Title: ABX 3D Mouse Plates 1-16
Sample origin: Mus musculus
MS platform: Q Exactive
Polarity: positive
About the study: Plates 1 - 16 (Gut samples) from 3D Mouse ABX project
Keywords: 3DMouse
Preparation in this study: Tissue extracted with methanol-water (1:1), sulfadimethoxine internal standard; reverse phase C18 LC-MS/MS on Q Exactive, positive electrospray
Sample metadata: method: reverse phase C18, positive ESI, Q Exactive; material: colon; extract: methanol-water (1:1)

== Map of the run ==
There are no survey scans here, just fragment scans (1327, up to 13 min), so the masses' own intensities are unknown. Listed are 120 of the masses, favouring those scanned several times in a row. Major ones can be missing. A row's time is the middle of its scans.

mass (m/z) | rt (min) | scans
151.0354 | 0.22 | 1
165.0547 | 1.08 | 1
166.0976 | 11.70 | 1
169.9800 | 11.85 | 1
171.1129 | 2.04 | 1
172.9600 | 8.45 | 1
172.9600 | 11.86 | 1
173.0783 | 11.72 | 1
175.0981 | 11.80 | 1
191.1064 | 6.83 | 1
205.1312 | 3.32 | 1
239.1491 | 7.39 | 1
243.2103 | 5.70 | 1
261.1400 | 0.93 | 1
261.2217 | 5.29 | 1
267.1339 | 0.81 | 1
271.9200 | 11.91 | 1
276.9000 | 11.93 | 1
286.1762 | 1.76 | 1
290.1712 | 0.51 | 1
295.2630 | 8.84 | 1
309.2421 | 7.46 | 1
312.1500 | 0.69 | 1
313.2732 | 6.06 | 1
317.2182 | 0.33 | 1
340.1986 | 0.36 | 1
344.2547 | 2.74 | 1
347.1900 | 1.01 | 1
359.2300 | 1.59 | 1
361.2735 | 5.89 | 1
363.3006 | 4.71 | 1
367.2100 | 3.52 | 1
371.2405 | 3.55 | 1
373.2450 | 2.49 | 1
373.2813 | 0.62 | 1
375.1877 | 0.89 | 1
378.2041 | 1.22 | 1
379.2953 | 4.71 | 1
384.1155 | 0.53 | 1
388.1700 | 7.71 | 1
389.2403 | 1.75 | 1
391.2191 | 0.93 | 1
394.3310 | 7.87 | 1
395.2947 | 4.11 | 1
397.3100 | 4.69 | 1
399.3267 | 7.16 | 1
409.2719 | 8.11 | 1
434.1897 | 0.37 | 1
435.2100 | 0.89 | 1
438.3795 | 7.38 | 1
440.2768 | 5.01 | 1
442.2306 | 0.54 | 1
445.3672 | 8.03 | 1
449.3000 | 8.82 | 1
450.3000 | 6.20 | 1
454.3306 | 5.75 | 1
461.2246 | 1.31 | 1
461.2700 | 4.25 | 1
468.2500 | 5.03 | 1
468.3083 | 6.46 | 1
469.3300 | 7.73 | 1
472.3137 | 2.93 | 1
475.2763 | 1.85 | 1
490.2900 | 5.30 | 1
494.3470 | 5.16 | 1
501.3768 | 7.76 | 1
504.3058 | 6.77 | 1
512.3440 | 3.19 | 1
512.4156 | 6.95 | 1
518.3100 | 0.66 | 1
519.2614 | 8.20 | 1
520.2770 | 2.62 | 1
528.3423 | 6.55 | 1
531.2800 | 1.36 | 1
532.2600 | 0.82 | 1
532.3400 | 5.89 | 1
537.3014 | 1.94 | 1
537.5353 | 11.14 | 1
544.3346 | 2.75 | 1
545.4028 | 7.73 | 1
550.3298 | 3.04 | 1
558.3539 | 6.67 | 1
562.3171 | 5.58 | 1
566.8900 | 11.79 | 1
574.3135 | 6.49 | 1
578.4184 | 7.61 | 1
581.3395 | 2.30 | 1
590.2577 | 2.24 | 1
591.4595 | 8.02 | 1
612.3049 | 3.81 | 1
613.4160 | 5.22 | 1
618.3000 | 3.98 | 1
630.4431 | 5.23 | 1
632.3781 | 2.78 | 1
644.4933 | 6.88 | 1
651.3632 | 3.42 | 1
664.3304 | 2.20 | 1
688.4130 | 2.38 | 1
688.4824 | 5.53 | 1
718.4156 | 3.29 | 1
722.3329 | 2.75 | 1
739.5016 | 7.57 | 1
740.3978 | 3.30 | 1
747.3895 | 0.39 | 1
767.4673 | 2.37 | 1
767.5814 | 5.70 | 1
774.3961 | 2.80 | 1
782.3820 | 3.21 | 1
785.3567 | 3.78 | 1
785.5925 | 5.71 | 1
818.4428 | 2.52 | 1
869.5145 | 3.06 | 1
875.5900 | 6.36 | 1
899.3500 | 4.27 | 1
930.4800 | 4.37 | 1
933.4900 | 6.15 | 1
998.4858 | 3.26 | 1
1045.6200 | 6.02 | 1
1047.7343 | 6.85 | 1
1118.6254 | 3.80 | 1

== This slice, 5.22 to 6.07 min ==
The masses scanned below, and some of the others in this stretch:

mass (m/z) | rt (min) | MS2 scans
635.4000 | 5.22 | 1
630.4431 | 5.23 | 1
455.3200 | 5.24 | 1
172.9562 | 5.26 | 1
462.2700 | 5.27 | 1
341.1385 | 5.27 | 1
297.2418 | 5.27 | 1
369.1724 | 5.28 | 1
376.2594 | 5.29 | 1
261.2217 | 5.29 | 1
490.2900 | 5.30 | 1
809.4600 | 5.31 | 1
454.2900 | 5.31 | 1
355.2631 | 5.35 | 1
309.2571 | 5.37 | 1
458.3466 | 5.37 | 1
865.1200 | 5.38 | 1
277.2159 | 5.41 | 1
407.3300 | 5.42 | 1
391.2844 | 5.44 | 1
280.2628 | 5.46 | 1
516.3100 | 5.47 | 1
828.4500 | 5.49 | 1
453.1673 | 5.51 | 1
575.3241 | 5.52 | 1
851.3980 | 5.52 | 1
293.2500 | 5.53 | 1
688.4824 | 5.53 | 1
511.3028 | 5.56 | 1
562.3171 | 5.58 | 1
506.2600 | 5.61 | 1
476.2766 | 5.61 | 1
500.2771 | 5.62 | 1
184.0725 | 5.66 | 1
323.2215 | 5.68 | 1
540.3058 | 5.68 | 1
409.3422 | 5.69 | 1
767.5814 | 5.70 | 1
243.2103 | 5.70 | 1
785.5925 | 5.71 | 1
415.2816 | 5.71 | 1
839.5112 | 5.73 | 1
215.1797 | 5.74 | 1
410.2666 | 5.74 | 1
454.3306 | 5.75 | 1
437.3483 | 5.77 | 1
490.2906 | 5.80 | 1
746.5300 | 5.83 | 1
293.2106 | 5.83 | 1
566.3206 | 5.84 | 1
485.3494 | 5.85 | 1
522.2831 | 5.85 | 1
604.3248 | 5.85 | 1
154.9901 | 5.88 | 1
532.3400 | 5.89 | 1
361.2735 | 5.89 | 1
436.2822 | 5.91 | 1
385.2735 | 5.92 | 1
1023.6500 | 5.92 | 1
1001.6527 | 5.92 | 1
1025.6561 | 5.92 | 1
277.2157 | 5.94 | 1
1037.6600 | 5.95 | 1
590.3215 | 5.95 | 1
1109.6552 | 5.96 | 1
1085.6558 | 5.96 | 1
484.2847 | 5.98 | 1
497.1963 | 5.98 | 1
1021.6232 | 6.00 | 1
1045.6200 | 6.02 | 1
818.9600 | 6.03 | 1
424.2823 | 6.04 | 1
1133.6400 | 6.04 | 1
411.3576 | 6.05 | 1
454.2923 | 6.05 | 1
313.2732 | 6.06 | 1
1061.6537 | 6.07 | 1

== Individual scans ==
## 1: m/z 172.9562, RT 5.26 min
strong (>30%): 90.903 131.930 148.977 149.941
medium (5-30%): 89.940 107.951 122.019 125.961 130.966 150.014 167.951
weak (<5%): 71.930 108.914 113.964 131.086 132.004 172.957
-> Likely inorganic or metal-containing ion. Estimated probability 0.80.

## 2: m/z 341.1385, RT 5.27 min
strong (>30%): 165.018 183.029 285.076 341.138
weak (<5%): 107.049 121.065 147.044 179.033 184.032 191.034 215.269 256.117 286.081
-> [M+H]+ of C20H20O5. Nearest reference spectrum 8-Prenylnaringenin, CC(C)=CCc1c(O)cc(O)c2c1OC(c1ccc(O)cc1)CC2=O; the fit is partial, so an isomer is as likely. (Phenylpropanoids and polyketides > Flavonoids).
Peaks:
107.049 = C7H7O+
121.065 = C8H9O+
147.044 = C9H7O2+
165.018 = C8H5O4+
179.033 = C9H7O4+
183.029 = C8H7O5+
191.034 = C10H7O4+
285.076 = C16H13O5+ loss of C4H8
341.138 = precursor

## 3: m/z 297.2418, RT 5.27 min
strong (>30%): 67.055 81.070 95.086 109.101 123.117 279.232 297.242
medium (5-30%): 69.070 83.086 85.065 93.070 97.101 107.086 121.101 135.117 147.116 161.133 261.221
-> Composition C18H33O3+; not identified further. Estimated probability 1.00.
Peaks:
67.055 = C5H7+
69.070 = C5H9+
81.070 = C6H9+
83.086 = C6H11+
85.065 = C5H9O+
93.070 = C7H9+
95.086 = C7H11+
97.101 = C7H13+
107.086 = C8H11+
109.101 = C8H13+
121.101 = C9H13+
123.117 = C9H15+
135.117 = C10H15+
147.116 = C11H15+
161.133 = C12H17+
261.221 = C18H29O+ loss of 2 H2O
279.232 = C18H31O2+ loss of H2O
297.242 = precursor

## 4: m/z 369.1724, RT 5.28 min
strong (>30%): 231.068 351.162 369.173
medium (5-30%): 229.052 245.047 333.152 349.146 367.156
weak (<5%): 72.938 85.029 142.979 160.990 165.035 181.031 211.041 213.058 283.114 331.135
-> Likely iron adduct ion: FeC18H33O4+. Estimated probability 0.64.

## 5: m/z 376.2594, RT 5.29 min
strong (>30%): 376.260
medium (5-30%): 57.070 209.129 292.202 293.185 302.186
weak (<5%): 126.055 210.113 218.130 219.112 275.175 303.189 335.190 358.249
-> Likely CC(C)(C)C(=O)Nc1cc(NC(=O)C(C)(C)C)cc(NC(=O)C(C)(C)C)c1 (C21H33N3O3, [M+H]+). Estimated probability 0.74. Likely class: Benzene and substituted derivatives.
Peaks:
57.070 = C4H9+
126.055 = C6H8NO2+
209.129 = C11H17N2O2+
210.113 = C11H16NO3+
218.130 = C12H16N3O+
275.175 = C16H23N2O2+
292.202 = C16H26N3O2+ loss of C5H8O
293.185 = C16H25N2O3+ loss of C5H9N
302.186 = C17H24N3O2+ loss of C4H10O
358.249 = C21H32N3O2+ loss of H2O
376.260 = precursor
Candidates for C21H33N3O3 [M+H]+, with the chance of each:
0.74 CC(C)(C)C(=O)Nc1cc(NC(=O)C(C)(C)C)cc(NC(=O)C(C)(C)C)c1
0.26 something else

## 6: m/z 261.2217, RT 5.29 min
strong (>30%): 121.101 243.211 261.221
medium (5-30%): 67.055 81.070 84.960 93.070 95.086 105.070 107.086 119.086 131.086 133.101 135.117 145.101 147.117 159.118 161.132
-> Composition C18H29O+; not identified further. Estimated probability 1.00.
Peaks:
67.055 = C5H7+
81.070 = C6H9+
93.070 = C7H9+
95.086 = C7H11+
105.070 = C8H9+
107.086 = C8H11+
119.086 = C9H11+
121.101 = C9H13+
131.086 = C10H11+
133.101 = C10H13+
135.117 = C10H15+
145.101 = C11H13+
147.117 = C11H15+
159.118 = C12H15+
161.132 = C12H17+
243.211 = C18H27+ loss of H2O
261.221 = precursor

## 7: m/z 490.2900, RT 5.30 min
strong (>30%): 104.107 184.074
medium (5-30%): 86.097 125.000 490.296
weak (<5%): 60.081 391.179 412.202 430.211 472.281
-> Level 3: LPC 16:3 | C24H44NO7P | [M+H]+. The chain is known only by its carbons and double bonds.
Peaks:
60.081 = C3H10N+
86.097 = C5H12N+
104.107 = C5H14NO+
125.000 = C2H6O4P+
184.074 = C5H15NO4P+
472.281 = C24H43NO6P+ loss of H2O
490.296 = precursor

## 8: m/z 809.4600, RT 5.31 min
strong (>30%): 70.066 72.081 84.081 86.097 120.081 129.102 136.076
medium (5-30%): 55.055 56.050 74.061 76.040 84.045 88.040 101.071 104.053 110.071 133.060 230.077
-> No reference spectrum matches. No formula scored well. Low-mass fragments fit 136.076 C8H10NO+, 129.102 C6H13N2O+, 120.081 C8H10N+, 110.071 C5H8N3+, 101.071 C4H9N2O+, 88.040 C3H6NO2+, 86.097 C5H12N+, 84.081 C5H10N+, 84.045 C4H6NO+, 76.040 C2H6NO2+, 74.061 C3H8NO+, 72.081 C4H10N+, 70.066 C4H8N+, 56.050 C3H6N+, 55.055 C4H7+. Often a marker: 136.076 (tyrosine immonium), 120.081 (phenylalanine immonium), 110.071 (histidine immonium); isomers are possible.

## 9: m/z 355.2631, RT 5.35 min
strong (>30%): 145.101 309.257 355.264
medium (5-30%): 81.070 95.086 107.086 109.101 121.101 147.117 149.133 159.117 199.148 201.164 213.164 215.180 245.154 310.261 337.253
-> Composition C24H35O2+; not identified further. Estimated probability 1.00. Likely class: Steroids and steroid derivatives.
Peaks:
81.070 = C6H9+
95.086 = C7H11+
107.086 = C8H11+
109.101 = C8H13+
121.101 = C9H13+
145.101 = C11H13+
147.117 = C11H15+
149.133 = C11H17+
159.117 = C12H15+
199.148 = C15H19+
201.164 = C15H21+
213.164 = C16H21+
215.180 = C16H23+
245.154 = C16H21O2+
309.257 = C23H33+ loss of CH2O2
337.253 = C24H33O+ loss of H2O
355.264 = precursor

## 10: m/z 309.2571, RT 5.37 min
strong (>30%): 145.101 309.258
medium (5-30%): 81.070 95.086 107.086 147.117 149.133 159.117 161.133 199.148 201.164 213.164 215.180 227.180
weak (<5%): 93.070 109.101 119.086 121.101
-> Composition C23H33+; not identified further. Possibly formed in the source. Estimated probability 0.95.
Peaks:
81.070 = C6H9+
93.070 = C7H9+
95.086 = C7H11+
107.086 = C8H11+
109.101 = C8H13+
119.086 = C9H11+
121.101 = C9H13+
145.101 = C11H13+
147.117 = C11H15+
149.133 = C11H17+
159.117 = C12H15+
161.133 = C12H17+
199.148 = C15H19+
201.164 = C15H21+
213.164 = C16H21+ loss of C7H12
215.180 = C16H23+ loss of C7H10
227.180 = C17H23+ loss of C6H10
309.258 = precursor

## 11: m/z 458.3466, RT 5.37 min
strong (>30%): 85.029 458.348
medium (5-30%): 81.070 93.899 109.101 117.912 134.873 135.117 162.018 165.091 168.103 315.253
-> Composition C25H48NO6+; not identified further. Estimated probability 1.00. Likely class: Fatty Acyls.
Peaks:
81.070 = C6H9+
85.029 = C4H5O2+
109.101 = C8H13+
135.117 = C10H15+
165.091 = C10H13O2+
168.103 = C9H14NO2+
315.253 = C18H35O4+
458.348 = precursor

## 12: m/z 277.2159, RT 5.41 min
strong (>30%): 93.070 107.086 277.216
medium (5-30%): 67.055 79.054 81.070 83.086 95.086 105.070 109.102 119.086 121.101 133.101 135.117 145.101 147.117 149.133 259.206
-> Composition C18H29O2+; not identified further. Estimated probability 1.00. Likely class: Fatty Acyls.
Peaks:
67.055 = C5H7+
79.054 = C6H7+
81.070 = C6H9+
83.086 = C6H11+
93.070 = C7H9+
95.086 = C7H11+
105.070 = C8H9+
107.086 = C8H11+
109.102 = C8H13+
119.086 = C9H11+
121.101 = C9H13+
133.101 = C10H13+
135.117 = C10H15+
145.101 = C11H13+
147.117 = C11H15+
149.133 = C11H17+
259.206 = C18H27O+ loss of H2O
277.216 = precursor

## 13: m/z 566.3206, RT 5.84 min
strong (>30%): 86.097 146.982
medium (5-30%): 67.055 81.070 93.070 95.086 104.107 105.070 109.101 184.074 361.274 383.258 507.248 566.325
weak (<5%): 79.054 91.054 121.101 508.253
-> Likely formula C28H50NO7P ([M+Na]+, ion C28H50NNaO7P+). Estimated probability 0.97. Likely class: Glycerophospholipids.
Peaks:
67.055 = C5H7+
81.070 = C6H9+
86.097 = C5H12N+
93.070 = C7H9+
95.086 = C7H11+
104.107 = C5H14NO+
105.070 = C8H9+
109.101 = C8H13+
146.982 = C2H5NaO4P+
361.274 = C23H37O3+
383.258 = C25H35O3+
507.248 = C25H41NaO7P+ loss of C3H9N
566.325 = precursor

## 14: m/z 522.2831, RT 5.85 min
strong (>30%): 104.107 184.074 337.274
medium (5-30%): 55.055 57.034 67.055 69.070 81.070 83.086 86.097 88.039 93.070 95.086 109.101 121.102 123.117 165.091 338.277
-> Tentatively the lipid LPS 18:2 (C24H44NO9P, [M+H]+). Estimated probability 0.53.
Peaks:
55.055 = C4H7+
57.034 = C3H5O+
67.055 = C5H7+
69.070 = C5H9+
81.070 = C6H9+
83.086 = C6H11+
86.097 = C5H12N+
88.039 = C3H6NO2+
93.070 = C7H9+
95.086 = C7H11+
104.107 = C5H14NO+
109.101 = C8H13+
121.102 = C9H13+
123.117 = C9H15+
165.091 = C10H13O2+
184.074 = C5H15NO4P+
337.274 = C21H37O3+

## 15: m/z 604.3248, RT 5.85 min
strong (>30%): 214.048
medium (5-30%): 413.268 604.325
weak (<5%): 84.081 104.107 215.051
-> Likely formula C34H47NO7 ([M+Na]+, ion C34H47NNaO7+). Estimated probability 0.83.
Peaks:
214.048 = C10H9NNaO3+
604.325 = precursor
Candidates for C34H47NO7 [M+Na]+, with the chance of each:
0.17 CC(CCC(=O)O)C1CCC2C3C(O)CC4CC(OC(=O)CC5C(=O)Nc6ccccc65)CCC4(C)C3CC(O)C12C (in silico)
0.83 something else

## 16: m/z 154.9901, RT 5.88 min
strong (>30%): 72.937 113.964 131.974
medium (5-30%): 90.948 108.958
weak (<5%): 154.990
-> Likely inorganic or metal-containing ion. Estimated probability 0.80.

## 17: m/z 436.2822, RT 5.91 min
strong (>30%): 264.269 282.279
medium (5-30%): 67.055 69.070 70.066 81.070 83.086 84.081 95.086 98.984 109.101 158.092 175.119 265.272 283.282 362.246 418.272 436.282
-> Probably LPE O-16:2, C21H42NO6P, as [M+H]+. Estimated probability 0.74.
Peaks:
67.055 = C5H7+
69.070 = C5H9+
70.066 = C4H8N+
81.070 = C6H9+
83.086 = C6H11+
84.081 = C5H10N+
95.086 = C7H11+
98.984 = H4O4P+
109.101 = C8H13+
264.269 = C18H34N+
282.279 = C18H36NO+
362.246 = C18H37NO4P+ loss of C3H6O2
418.272 = C21H41NO5P+ loss of H2O
436.282 = precursor

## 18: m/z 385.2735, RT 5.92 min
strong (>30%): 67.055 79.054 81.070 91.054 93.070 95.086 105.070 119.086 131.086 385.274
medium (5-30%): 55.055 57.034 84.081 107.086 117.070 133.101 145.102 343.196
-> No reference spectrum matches. No formula scored well. Low-mass fragments fit 145.102 C11H13+, 133.101 C10H13+, 131.086 C10H11+, 119.086 C9H11+, 117.070 C9H9+, 107.086 C8H11+, 105.070 C8H9+, 95.086 C7H11+, 93.070 C7H9+, 91.054 C7H7+, 84.081 C5H10N+, 81.070 C6H9+, 79.054 C6H7+, 67.055 C5H7+, 57.034 C3H5O+, 55.055 C4H7+. Often a marker: 91.054 (benzyl or tropylium), 84.081 (lysine or pipecolate immonium); isomers are possible.

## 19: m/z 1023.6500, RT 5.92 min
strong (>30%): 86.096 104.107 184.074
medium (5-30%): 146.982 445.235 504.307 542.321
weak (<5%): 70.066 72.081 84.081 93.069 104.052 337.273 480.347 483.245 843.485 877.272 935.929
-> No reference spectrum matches. No formula scored well. Low-mass fragments fit 104.107 C5H14NO+, 86.096 C5H12N+. Often a marker: 104.107 (choline); isomers are possible.

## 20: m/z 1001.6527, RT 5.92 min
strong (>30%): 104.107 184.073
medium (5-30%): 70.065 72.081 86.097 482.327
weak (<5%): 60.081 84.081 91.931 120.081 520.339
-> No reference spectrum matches. No formula scored well. Low-mass fragments fit 104.107 C5H14NO+, 86.097 C5H12N+, 72.081 C4H10N+, 70.065 C4H8N+. Often a marker: 104.107 (choline); isomers are possible.

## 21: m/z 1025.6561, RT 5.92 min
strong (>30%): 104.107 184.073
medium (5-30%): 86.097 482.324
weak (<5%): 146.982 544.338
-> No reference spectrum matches. No formula scored well. Low-mass fragments fit 104.107 C5H14NO+, 86.097 C5H12N+. Often a marker: 104.107 (choline); isomers are possible.

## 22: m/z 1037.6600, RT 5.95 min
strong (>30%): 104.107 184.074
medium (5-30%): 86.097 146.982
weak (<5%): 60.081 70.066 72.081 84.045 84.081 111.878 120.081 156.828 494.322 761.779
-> Tentatively the lipid LPC 17:1 (C25H50NO7P, [2M+Na]+). This ion alone may not settle the call. Estimated probability 0.60.
Peaks:
86.097 = C5H12N+
104.107 = C5H14NO+
146.982 = C2H5NaO4P+

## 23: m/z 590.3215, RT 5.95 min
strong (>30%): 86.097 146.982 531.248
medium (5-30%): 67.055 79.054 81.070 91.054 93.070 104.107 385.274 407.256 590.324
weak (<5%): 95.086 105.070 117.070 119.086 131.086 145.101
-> Tentatively the lipid LPC 22:6 (C30H50NO7P, [M+Na]+). Estimated probability 0.60.
Peaks:
67.055 = C5H7+
79.054 = C6H7+
81.070 = C6H9+
86.097 = C5H12N+
91.054 = C7H7+
93.070 = C7H9+
95.086 = C7H11+
104.107 = C5H14NO+
105.070 = C8H9+
131.086 = C10H11+
145.101 = C11H13+
146.982 = C2H5NaO4P+
385.274 = C25H37O3+
531.248 = C27H41NaO7P+ loss of C3H9N
590.324 = precursor

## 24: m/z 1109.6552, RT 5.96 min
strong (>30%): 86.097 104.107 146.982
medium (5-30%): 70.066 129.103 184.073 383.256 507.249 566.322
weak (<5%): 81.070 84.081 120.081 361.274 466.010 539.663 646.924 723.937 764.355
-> Tentative composition C56H100N2NaO14P2+. Estimated probability 0.85. Likely class: Glycerophospholipids.
Peaks:
70.066 = C4H8N+
86.097 = C5H12N+
104.107 = C5H14NO+
129.103 = C6H13N2O+
146.982 = C2H5NaO4P+

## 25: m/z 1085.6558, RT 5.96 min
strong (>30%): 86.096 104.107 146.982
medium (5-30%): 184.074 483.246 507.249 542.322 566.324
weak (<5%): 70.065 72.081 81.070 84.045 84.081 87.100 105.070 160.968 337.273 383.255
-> Tentative composition C54H100N2NaO14P2+. Estimated probability 0.64.
Peaks:
86.096 = C5H12N+
104.107 = C5H14NO+
146.982 = C2H5NaO4P+

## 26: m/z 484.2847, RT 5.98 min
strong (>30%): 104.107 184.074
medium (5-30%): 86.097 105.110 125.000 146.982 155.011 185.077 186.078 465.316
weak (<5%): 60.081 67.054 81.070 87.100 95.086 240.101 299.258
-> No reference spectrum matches. No formula scored well. Low-mass fragments fit 104.107 C5H14NO+, 86.097 C5H12N+. Often a marker: 104.107 (choline); isomers are possible.

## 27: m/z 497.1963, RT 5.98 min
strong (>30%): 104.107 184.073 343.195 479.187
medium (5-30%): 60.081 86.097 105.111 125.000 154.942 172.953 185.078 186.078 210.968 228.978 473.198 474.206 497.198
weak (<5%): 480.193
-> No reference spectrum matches. No formula scored well. Precursor loses H2O to 479.187. Low-mass fragments fit 104.107 C5H14NO+, 86.097 C5H12N+, 60.081 C3H10N+. Often a marker: 104.107 (choline); isomers are possible.

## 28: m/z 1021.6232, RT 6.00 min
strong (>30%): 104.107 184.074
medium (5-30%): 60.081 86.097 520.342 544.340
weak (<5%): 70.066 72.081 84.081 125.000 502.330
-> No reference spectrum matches. No formula scored well. Low-mass fragments fit 104.107 C5H14NO+, 86.097 C5H12N+, 60.081 C3H10N+. Often a marker: 104.107 (choline); isomers are possible.

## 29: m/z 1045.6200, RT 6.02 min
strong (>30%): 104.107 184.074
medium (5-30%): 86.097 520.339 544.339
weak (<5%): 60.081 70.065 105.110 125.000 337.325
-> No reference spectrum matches. No formula scored well. Low-mass fragments fit 104.107 C5H14NO+, 86.097 C5H12N+. Often a marker: 104.107 (choline); isomers are possible.

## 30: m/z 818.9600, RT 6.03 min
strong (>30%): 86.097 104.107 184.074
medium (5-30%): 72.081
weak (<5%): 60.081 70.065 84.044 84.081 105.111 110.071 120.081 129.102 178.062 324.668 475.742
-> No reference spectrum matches. No formula scored well. Low-mass fragments fit 104.107 C5H14NO+, 86.097 C5H12N+, 72.081 C4H10N+. Often a marker: 104.107 (choline); isomers are possible.

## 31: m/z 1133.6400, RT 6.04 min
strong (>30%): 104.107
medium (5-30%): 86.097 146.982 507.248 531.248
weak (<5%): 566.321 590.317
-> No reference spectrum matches. No formula scored well. Low-mass fragments fit 104.107 C5H14NO+, 86.097 C5H12N+. Often a marker: 104.107 (choline); isomers are possible.

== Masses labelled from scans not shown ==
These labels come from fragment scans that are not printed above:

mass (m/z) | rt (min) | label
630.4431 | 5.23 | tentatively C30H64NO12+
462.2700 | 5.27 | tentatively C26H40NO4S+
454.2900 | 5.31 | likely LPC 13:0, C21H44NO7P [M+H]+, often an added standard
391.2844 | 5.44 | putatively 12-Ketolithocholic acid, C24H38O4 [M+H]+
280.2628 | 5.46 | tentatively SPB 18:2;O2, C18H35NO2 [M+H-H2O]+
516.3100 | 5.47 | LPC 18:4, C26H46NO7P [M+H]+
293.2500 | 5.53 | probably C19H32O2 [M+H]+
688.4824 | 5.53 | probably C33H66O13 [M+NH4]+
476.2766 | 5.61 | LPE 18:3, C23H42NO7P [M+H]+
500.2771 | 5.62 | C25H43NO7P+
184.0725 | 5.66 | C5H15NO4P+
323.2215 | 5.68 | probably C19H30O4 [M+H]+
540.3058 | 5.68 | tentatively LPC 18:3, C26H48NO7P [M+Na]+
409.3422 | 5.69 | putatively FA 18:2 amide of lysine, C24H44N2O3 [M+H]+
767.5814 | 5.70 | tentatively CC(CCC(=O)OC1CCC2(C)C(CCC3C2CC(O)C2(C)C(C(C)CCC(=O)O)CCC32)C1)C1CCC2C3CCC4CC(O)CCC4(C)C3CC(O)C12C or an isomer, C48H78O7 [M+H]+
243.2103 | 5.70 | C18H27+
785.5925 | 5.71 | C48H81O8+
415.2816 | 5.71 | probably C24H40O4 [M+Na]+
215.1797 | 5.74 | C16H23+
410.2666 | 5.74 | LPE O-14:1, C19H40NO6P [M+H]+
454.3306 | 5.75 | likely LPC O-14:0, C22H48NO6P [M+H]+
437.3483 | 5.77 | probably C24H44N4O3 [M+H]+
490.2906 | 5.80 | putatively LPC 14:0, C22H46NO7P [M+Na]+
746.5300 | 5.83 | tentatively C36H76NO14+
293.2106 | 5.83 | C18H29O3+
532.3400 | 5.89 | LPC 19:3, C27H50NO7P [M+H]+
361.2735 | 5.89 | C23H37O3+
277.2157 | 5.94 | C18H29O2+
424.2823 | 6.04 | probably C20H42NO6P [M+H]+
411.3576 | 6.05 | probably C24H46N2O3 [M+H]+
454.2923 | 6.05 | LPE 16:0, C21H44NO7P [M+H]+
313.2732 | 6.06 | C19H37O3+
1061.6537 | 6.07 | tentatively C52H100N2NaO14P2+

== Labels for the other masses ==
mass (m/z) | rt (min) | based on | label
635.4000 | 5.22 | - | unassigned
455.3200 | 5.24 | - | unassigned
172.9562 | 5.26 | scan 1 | probably an inorganic or metal-containing ion
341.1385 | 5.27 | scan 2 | tentatively 8-Prenylnaringenin or an isomer, C20H20O5 [M+H]+
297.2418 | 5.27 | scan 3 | C18H33O3+
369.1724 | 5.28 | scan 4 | probably an iron adduct ion
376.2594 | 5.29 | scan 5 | likely CC(C)(C)C(=O)Nc1cc(NC(=O)C(C)(C)C)cc(NC(=O)C(C)(C)C)c1, C21H33N3O3 [M+H]+, usually a lab contaminant
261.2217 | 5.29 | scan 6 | C18H29O+
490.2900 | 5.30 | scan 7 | LPC 16:3, C24H44NO7P [M+H]+
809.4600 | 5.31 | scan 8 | unassigned
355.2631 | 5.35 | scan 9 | C24H35O2+
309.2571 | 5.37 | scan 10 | probably C23H33+
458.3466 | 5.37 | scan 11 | C25H48NO6+
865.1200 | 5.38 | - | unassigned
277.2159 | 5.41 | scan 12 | C18H29O2+
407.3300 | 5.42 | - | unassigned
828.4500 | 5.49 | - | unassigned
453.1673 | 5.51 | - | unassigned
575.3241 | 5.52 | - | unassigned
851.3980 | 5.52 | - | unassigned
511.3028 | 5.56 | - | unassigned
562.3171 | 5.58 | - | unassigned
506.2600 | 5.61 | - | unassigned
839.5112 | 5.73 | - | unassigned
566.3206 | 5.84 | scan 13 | probably C28H50NO7P [M+Na]+
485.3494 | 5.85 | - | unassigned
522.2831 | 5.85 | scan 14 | tentatively LPS 18:2, C24H44NO9P [M+H]+
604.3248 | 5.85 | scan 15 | probably C34H47NO7 [M+Na]+
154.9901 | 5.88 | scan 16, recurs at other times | probably an inorganic or metal-containing ion (perhaps background, or a peak's tail)
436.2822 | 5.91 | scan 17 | likely LPE O-16:2, C21H42NO6P [M+H]+
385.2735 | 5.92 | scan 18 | unassigned
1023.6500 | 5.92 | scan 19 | unassigned
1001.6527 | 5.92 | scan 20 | unassigned
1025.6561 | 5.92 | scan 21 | unassigned
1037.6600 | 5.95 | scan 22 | tentatively LPC 17:1, C25H50NO7P [2M+Na]+
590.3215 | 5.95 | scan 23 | tentatively LPC 22:6, C30H50NO7P [M+Na]+
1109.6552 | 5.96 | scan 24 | tentatively C56H100N2NaO14P2+
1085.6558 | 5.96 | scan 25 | tentatively C54H100N2NaO14P2+
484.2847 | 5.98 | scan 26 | unassigned
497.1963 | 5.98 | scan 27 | unassigned
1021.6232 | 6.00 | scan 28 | unassigned
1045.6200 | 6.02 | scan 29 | unassigned
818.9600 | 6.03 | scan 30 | unassigned
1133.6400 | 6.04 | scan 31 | unassigned